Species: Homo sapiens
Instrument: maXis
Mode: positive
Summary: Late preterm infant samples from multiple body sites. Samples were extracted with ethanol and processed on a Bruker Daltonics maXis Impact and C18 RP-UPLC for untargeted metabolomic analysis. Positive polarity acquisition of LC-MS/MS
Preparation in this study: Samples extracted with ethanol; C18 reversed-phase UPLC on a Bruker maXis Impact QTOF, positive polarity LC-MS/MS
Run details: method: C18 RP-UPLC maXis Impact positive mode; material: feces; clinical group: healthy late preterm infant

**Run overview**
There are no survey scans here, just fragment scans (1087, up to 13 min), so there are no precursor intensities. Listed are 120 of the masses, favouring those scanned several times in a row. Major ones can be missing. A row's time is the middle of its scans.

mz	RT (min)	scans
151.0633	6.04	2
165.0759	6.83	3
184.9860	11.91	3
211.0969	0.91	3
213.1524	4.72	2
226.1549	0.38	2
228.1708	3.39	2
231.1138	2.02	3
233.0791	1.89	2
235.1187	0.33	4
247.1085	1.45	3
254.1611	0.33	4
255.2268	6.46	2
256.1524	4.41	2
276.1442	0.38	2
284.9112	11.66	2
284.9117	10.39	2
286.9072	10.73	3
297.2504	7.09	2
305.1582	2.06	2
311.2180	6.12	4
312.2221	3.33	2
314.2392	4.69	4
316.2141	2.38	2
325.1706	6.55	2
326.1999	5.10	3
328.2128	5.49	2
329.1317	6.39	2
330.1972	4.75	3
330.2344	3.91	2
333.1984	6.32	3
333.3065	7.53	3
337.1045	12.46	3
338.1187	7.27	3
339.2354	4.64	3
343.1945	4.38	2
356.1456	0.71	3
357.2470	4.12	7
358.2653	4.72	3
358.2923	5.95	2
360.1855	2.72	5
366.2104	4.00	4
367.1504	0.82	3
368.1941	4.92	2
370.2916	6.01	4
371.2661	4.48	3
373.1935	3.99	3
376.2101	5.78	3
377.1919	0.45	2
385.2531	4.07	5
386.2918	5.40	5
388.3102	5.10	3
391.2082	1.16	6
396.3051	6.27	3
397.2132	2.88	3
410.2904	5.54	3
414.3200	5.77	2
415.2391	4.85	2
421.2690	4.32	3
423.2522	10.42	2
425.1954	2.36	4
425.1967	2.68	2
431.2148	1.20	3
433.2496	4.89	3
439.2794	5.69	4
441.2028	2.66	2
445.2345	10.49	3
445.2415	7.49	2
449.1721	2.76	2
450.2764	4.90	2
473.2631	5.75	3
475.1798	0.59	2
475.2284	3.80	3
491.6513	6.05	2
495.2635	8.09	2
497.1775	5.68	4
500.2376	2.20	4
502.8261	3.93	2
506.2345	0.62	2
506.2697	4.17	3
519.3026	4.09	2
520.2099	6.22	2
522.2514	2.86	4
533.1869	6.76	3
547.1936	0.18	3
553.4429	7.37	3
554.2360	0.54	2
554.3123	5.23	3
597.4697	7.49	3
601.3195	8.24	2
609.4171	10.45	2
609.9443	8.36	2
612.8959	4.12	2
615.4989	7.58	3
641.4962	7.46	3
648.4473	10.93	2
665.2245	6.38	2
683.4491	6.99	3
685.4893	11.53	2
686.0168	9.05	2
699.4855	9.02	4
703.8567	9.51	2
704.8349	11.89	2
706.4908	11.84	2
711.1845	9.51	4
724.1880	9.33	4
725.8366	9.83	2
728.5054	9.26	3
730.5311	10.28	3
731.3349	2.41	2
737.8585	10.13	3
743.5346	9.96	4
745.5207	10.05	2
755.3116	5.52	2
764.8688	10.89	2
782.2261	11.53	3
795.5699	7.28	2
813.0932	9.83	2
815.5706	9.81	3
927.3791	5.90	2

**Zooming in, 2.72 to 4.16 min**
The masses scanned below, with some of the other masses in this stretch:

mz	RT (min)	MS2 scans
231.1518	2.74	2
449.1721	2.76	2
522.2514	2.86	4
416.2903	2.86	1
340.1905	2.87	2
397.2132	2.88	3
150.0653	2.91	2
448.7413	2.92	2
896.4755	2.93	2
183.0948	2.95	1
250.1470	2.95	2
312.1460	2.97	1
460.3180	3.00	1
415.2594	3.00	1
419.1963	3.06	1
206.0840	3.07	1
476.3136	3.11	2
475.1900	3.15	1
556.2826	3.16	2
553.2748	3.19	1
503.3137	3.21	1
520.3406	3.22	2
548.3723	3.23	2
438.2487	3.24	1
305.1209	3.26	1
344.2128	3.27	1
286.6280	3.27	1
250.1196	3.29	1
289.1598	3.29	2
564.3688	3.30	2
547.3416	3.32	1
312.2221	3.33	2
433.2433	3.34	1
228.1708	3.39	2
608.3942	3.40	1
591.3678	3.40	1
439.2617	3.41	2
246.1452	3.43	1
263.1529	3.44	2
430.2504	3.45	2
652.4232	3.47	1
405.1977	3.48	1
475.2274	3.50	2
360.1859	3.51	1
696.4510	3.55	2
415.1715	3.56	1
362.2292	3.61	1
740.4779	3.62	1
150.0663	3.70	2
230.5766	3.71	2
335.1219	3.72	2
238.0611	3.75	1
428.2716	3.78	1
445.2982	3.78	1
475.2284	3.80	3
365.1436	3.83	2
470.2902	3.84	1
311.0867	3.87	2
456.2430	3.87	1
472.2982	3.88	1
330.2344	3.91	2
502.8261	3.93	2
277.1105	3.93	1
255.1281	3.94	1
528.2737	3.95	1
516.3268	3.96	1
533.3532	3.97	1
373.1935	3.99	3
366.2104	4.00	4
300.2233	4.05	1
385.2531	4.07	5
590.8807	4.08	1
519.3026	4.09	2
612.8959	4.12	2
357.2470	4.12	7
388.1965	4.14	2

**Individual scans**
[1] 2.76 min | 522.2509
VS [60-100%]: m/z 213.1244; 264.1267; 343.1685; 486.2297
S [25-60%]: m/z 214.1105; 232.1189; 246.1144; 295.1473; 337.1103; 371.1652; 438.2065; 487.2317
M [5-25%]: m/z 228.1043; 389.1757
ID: Best ion formula, uncertain: C25H36N3O9+. A better scan would help confirm this.
Annotated peaks: m/z 213.1244 C10H17N2O3+; m/z 228.1043 C14H14NO2+; m/z 232.1189 C10H18NO5+; m/z 246.1144 C14H16NO3+; m/z 438.2065 C24H28N3O5+; m/z 486.2297 C25H32N3O7+ (loss of 2 H2O)

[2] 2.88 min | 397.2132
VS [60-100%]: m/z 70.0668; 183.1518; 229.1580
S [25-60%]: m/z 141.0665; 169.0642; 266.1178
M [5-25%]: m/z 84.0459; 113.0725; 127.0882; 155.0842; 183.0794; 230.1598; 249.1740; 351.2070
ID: Likely formula C18H28N4O6 ([M+H]+, ion C18H29N4O6+). A better scan would help confirm this.
Possible structures for C18H28N4O6 [M+H]+ (probability): CCC(C)C(NC(=O)C1CCCN1C(=O)CNC(=O)C1CCC(=O)N1)C(=O)O (in silico) (0.07); CC(C)CC(NC(=O)C1CCCN1C(=O)CNC(=O)C1CCC(=O)N1)C(=O)O (in silico) (0.03); something else (0.90)
Annotated peaks: m/z 70.0668 C4H8N+; m/z 84.0459 C4H6NO+; m/z 113.0725 C5H9N2O+; m/z 127.0882 C6H11N2O+; m/z 141.0665 C6H9N2O2+; m/z 155.0842 C12H11+; m/z 169.0642 C12H9O+; m/z 229.1580 C16H21O+; m/z 249.1740 C13H21N4O+; m/z 266.1178 C17H16NO2+; m/z 351.2070 C17H27N4O4+ (loss of CH2O2)

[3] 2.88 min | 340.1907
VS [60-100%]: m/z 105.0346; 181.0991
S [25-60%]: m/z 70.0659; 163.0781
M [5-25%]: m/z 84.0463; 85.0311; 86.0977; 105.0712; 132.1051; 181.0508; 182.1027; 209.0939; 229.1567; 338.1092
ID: Likely formula C16H25N3O5 ([M+H]+, ion C16H26N3O5+).
Possible structures for C16H25N3O5 [M+H]+ (probability): CC(C)CC(NC(=O)C1CCCN1C(=O)C1CCC(=O)N1)C(=O)O (in silico) (0.06); CCC(C)C(NC(=O)C1CCCN1C(=O)C1CCC(=O)N1)C(=O)O (in silico) (0.05); something else (0.89)
Annotated peaks: m/z 70.0659 C4H8N+; m/z 84.0463 C4H6NO+; m/z 86.0977 C5H12N+; m/z 105.0346 C7H5O+; m/z 105.0712 C8H9+; m/z 181.0508 C9H9O4+; m/z 181.0991 C9H13N2O2+; m/z 229.1567 C11H21N2O3+

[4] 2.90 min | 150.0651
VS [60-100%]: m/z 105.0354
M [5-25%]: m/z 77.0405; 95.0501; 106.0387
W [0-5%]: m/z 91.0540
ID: Likely formula C7H7N3O ([M+H]+, ion C7H8N3O+). Much of the strong signal is not assigned to this ion.

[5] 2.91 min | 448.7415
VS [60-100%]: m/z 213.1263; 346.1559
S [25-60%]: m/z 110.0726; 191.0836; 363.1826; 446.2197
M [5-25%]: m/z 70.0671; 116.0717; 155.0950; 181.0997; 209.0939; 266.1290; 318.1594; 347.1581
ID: Small ions: 116.0717 C5H10NO2+, 70.0671 C4H8N+. Often a marker: 70.0671 (proline immonium); isomers are possible.

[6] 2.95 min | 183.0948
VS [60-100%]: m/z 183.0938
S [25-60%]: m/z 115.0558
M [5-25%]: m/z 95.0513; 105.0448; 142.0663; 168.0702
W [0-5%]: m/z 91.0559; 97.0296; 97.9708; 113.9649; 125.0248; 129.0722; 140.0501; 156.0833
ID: Mass differences fit HCN to 156.0833. Candidate ion formulas, none certain: C9H15N2S+, score 0.15.

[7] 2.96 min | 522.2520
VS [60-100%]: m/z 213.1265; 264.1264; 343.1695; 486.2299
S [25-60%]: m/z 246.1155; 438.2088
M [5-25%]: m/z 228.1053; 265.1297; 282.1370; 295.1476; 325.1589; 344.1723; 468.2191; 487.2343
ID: Likely formula C25H35N3O9 ([M+H]+, ion C25H36N3O9+). A better scan would help confirm this.
Possible structures for C25H35N3O9 [M+H]+ (probability): O=C(CNC(Cc1ccccc1)C(=O)N1CCCC1C(=O)N1CCCC1C(=O)O)C(O)C(O)C(O)CO (in silico) (0.10); O=C(O)C1CCCN1C(=O)C1CCCN1C(=O)C(Cc1ccccc1)NCC1(O)OC(CO)C(O)C1O (in silico) (0.03); something else (0.87)
Annotated peaks: m/z 213.1265 C15H17O+; m/z 228.1053 C7H18NO7+; m/z 438.2088 C22H32NO8+ (loss of C3H4N2O); m/z 468.2191 C23H34NO9+ (loss of C2H2N2)

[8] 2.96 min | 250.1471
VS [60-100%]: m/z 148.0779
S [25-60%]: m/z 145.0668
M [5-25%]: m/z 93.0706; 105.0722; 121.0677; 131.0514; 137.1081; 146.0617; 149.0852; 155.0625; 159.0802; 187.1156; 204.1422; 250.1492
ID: Candidate ion formulas, none certain: C11H24NO3S+, score 0.82. If right, neutral C11H23NO3S, [M+H]+. Assuming C11H24NO3S+: fragment formulas: 204.1422 C10H22NOS+, 187.1156 C10H19OS+, 148.0779 C6H14NOS+, 146.0617 C6H12NOS+, 145.0668 C7H13OS+, 131.0514 C6H11OS+, 121.0677 C5H13OS+, 105.0722 C5H13S+, 93.0706 C7H9+.

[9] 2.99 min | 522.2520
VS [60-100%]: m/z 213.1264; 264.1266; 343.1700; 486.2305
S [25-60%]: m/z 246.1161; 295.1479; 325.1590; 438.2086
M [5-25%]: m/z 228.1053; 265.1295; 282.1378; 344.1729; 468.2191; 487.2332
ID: Likely formula C25H35N3O9 ([M+H]+, ion C25H36N3O9+). A better scan would help confirm this.
Possible structures for C25H35N3O9 [M+H]+ (probability): O=C(CNC(Cc1ccccc1)C(=O)N1CCCC1C(=O)N1CCCC1C(=O)O)C(O)C(O)C(O)CO (in silico) (0.10); O=C(O)C1CCCN1C(=O)C1CCCN1C(=O)C(Cc1ccccc1)NCC1(O)OC(CO)C(O)C1O (in silico) (0.03); something else (0.87)
Annotated peaks: m/z 213.1264 C15H17O+; m/z 228.1053 C7H18NO7+; m/z 438.2086 C22H32NO8+ (loss of C3H4N2O); m/z 468.2191 C23H34NO9+ (loss of C2H2N2)

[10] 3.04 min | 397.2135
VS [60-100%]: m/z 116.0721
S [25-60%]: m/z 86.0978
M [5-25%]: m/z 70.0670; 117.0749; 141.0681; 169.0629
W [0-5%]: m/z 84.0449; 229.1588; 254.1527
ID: Likely formula C18H28N4O6 ([M+H]+, ion C18H29N4O6+). A better scan would help confirm this.
Possible structures for C18H28N4O6 [M+H]+ (probability): CC(C)CC(NC(=O)CNC(=O)C1CCC(=O)N1)C(=O)N1CCCC1C(=O)O (in silico) (0.12); CCC(C)C(NC(=O)CNC(=O)C1CCC(=O)N1)C(=O)N1CCCC1C(=O)O (in silico) (0.05); something else (0.83)
Annotated peaks: m/z 70.0670 C4H8N+; m/z 86.0978 C5H12N+; m/z 116.0721 C5H10NO2+; m/z 141.0681 C11H9+

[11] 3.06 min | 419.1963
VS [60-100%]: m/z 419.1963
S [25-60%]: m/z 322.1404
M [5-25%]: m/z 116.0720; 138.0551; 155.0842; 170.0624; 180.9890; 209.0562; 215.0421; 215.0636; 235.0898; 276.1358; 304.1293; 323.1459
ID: Small ions: 116.0720 C5H10NO2+.

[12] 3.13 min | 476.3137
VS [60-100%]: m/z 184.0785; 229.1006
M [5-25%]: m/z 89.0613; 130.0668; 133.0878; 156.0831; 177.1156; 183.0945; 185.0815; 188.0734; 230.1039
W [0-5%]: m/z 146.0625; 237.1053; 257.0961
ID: Small ions: 89.0613 C4H9O2+. Candidate ion formulas, none certain: C23H46N3O5S+, score 0.20.

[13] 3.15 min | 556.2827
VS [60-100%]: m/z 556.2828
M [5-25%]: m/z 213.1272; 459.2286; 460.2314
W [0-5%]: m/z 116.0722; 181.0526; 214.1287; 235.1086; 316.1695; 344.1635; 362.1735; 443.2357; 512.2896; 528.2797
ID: Small ions: 116.0722 C5H10NO2+.

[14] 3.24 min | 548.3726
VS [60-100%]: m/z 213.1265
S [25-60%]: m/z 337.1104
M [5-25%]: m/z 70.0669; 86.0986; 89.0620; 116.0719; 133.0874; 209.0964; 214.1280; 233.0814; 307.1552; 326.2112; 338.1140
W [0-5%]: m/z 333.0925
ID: Small ions: 116.0719 C5H10NO2+, 70.0669 C4H8N+.

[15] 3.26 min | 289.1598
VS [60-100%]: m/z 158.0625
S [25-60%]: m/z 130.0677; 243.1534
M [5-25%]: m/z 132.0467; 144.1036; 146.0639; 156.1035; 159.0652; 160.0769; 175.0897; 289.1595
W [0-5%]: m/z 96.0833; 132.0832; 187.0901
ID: Mass differences fit CH2O2 to 243.1534. Candidate ion formulas, none certain: C13H25N2O3S+, score 0.65. If right, neutral C13H24N2O3S, [M+H]+. Assuming C13H25N2O3S+: fragment formulas: 243.1534 C12H23N2OS+, 187.0901 C8H15N2OS+, 175.0897 C7H15N2OS+, 160.0769 C10H10NO+, 158.0625 C7H12NOS+, 156.1035 C8H14NO2+, 146.0639 C6H12NOS+, 144.1036 C7H14NO2+, 132.0832 C6H14NS+, 132.0467 C5H10NOS+, 130.0677 C6H12NS+.

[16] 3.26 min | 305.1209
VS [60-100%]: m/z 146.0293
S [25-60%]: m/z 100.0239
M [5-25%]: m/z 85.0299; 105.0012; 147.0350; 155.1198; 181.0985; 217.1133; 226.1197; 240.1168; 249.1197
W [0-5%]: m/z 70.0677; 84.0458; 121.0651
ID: Best ion formula, uncertain: C12H21N2O5S+. A better scan would help confirm this. Much of the strong signal is not assigned to this ion.

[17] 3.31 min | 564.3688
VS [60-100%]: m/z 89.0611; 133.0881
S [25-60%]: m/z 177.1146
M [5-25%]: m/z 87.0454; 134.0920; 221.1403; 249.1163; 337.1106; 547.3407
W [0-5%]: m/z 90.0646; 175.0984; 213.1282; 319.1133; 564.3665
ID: Mass differences fit NH3 to 547.3407. Small ions: 89.0611 C4H9O2+, 87.0454 C4H7O2+. Often a marker: 89.0611 (polyethylene glycol unit); isomers are possible.

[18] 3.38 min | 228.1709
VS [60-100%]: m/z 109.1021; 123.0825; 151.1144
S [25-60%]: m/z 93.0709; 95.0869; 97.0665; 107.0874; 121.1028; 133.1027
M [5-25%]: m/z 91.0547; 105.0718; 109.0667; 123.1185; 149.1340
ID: Best ion formula, uncertain: C11H22N3O2+. The call may need more than this one scan.
Annotated peaks: m/z 91.0547 C7H7+; m/z 93.0709 C7H9+; m/z 95.0869 C7H11+; m/z 97.0665 C6H9O+; m/z 105.0718 C8H9+; m/z 107.0874 C8H11+; m/z 109.0667 C7H9O+; m/z 109.1021 C8H13+; m/z 121.1028 C9H13+; m/z 123.1185 C9H15+; m/z 133.1027 C10H13+

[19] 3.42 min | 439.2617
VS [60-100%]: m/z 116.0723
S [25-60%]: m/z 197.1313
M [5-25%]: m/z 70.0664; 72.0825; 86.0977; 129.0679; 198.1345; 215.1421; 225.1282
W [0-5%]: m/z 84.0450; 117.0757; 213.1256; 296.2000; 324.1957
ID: Small ions: 116.0723 C5H10NO2+, 86.0977 C5H12N+, 72.0825 C4H10N+, 70.0664 C4H8N+.

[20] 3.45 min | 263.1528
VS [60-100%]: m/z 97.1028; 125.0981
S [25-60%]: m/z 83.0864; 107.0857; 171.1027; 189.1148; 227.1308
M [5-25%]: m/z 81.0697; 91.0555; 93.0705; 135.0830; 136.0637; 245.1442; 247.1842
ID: Mass differences fit H2O to 245.1442, 2 H2O to 227.1308. Small ions: 125.0981 C8H13O+, 97.1028 C7H13+, 93.0705 C7H9+, 83.0864 C6H11+.

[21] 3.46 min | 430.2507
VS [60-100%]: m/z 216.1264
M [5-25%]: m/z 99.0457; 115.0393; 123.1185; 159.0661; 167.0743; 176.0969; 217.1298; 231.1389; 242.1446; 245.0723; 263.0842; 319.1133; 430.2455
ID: Small ions: 123.1185 C9H15+, 99.0457 C5H7O2+.

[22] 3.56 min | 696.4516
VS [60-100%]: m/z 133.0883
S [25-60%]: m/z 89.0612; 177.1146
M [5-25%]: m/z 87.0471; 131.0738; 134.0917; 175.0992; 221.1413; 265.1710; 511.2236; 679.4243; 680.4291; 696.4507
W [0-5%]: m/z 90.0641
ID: Mass differences fit NH3 to 679.4243. Small ions: 89.0612 C4H9O2+. Often a marker: 89.0612 (polyethylene glycol unit); isomers are possible.

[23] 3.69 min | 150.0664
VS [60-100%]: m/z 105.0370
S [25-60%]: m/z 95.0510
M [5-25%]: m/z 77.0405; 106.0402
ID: Likely formula C7H7N3O ([M+H]+, ion C7H8N3O+). Much of the strong signal is not assigned to this ion.

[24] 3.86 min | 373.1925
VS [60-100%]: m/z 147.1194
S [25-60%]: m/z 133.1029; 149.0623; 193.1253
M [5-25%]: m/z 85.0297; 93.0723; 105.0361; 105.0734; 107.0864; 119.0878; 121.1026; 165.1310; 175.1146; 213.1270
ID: Small ions: 121.1026 C9H13+, 107.0864 C8H11+, 85.0297 C4H5O2+.

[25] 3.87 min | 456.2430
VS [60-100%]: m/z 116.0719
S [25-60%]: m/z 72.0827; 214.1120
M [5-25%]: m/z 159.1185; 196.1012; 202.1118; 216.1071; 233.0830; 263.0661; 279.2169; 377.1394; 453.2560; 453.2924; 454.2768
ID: Small ions: 116.0719 C5H10NO2+, 72.0827 C4H10N+.

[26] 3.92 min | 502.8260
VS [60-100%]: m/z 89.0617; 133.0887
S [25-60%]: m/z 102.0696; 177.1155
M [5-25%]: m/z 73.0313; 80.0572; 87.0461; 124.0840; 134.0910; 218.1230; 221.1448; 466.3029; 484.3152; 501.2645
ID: Small ions: 89.0617 C4H9O2+, 87.0461 C4H7O2+. Often a marker: 89.0617 (polyethylene glycol unit); isomers are possible.

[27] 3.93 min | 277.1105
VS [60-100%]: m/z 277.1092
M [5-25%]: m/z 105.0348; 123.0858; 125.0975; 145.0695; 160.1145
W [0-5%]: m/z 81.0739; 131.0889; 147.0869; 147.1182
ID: Best ion formula, uncertain: C15H17O5+. A better scan would help confirm this.

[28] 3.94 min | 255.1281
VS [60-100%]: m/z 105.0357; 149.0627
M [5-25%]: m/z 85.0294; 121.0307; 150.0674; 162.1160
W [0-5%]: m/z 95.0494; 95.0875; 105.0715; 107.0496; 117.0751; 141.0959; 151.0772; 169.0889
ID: Candidate ion formulas, none certain: C11H19N4OS+, score 0.08.

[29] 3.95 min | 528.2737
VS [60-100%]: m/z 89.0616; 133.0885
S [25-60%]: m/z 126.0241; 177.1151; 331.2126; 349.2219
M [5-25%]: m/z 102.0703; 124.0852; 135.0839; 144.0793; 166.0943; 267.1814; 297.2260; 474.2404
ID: Mass differences fit 3 H2O to 474.2404. Small ions: 89.0616 C4H9O2+. Often a marker: 89.0616 (polyethylene glycol unit); isomers are possible.

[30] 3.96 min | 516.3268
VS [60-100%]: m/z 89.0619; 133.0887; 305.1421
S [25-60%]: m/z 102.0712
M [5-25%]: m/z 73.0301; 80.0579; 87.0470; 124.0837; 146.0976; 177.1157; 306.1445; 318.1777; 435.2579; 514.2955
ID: Small ions: 73.0301 C3H5O2+.

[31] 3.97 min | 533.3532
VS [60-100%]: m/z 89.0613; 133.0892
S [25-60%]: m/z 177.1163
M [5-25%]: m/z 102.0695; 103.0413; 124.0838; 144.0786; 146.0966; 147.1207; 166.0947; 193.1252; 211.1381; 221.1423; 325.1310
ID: Small ions: 89.0613 C4H9O2+. Often a marker: 89.0613 (polyethylene glycol unit); isomers are possible.

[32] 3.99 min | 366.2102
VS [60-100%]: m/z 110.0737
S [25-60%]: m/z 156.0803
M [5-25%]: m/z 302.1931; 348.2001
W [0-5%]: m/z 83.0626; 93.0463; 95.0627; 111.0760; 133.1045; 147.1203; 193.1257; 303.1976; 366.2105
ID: Mass differences fit CH2O2 + H2O to 302.1931. Candidate ion formulas, none certain: C20H32NO3S+, score 0.75. Assuming C20H32NO3S+: assigned product ions: 348.2001 C20H30NO2S+, 302.1931 C19H28NS+, 156.0803 C11H10N+.

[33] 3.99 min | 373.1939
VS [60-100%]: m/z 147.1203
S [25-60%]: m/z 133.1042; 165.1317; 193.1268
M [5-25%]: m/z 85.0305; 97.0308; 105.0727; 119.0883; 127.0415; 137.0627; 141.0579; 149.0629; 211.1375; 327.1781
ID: No confident match or formula.

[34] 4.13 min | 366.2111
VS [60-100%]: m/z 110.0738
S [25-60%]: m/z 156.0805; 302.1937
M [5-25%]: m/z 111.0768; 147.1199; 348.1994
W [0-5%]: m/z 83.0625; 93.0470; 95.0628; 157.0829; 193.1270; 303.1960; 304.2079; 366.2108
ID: Mass differences fit CH2O2 + H2O to 302.1937. Candidate ion formulas, none certain: C20H32NO3S+, score 0.69. Assuming C20H32NO3S+: peaks explained: 348.1994 C20H30NO2S+, 302.1937 C19H28NS+, 156.0805 C11H10N+, 147.1199 C8H19S+.

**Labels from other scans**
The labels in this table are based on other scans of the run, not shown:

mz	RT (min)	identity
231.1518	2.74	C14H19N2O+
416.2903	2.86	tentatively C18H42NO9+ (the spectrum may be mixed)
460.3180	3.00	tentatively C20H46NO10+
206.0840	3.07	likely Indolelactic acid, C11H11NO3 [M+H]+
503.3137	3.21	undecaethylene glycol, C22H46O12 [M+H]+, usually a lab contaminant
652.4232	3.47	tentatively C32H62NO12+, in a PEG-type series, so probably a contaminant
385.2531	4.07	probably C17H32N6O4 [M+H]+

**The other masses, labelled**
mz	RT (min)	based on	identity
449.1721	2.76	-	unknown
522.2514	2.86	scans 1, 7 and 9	probably C25H35N3O9 [M+H]+
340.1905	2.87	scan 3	probably C16H25N3O5 [M+H]+
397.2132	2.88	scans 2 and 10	probably C18H28N4O6 [M+H]+
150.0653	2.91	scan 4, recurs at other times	probably C7H7N3O [M+H]+ (the spectrum may be mixed) (perhaps background, or a peak's tail)
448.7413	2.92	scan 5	unknown
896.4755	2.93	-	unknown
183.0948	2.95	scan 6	unknown
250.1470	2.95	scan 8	unknown
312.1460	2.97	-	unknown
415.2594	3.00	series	probably a PEG-type polymer or detergent, one of a series with steps of C2H4O
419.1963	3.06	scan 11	unknown
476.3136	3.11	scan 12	unknown
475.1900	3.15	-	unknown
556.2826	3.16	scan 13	unknown
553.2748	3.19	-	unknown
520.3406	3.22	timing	probably [M+NH4]+ of the molecule that gives 503.3137 (undecaethylene glycol), usually a lab contaminant
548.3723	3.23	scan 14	unknown
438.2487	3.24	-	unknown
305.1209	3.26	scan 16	tentatively C12H21N2O5S+ (the spectrum may be mixed)
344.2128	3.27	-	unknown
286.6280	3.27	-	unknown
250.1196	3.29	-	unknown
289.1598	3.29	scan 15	unknown
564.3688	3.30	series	probably a PEG-type polymer or detergent, one of a series with steps of C2H4O
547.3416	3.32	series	probably a PEG-type polymer or detergent, one of a series with steps of C2H4O
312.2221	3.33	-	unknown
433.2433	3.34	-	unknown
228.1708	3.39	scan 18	tentatively C11H22N3O2+
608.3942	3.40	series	probably a PEG-type polymer or detergent, one of a series with steps of C2H4O
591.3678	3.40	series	probably a PEG-type polymer or detergent, one of a series with steps of C2H4O
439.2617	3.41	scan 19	unknown
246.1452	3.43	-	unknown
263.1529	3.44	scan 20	unknown
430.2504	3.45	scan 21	unknown
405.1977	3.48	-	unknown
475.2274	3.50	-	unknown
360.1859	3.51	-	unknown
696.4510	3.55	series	probably a PEG-type polymer or detergent, one of a series with steps of C2H4O
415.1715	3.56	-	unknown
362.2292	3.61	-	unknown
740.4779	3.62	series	probably a PEG-type polymer or detergent, one of a series with steps of C2H4O
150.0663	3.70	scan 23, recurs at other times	probably C7H7N3O [M+H]+ (the spectrum may be mixed) (perhaps background, or a peak's tail)
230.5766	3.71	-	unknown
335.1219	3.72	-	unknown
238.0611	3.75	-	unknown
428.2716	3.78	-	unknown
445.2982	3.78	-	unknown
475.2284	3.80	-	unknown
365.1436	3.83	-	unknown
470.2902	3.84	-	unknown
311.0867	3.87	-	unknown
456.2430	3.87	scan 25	unknown
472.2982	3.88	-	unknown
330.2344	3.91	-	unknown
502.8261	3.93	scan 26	unknown
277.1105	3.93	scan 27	tentatively C15H17O5+
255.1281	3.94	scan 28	unknown
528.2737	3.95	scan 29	unknown
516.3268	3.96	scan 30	unknown
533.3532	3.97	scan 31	unknown
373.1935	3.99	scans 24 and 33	unknown
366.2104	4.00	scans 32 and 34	unknown
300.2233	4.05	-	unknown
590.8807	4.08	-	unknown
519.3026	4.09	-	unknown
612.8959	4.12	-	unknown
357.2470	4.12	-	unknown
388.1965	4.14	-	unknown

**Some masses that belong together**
- At 3.21 min, 2 masses probably come from one molecule, undecaethylene glycol (C22H46O12), usually a lab contaminant: 503.3137 [M+H]+ and 520.3406 [M+NH4]+.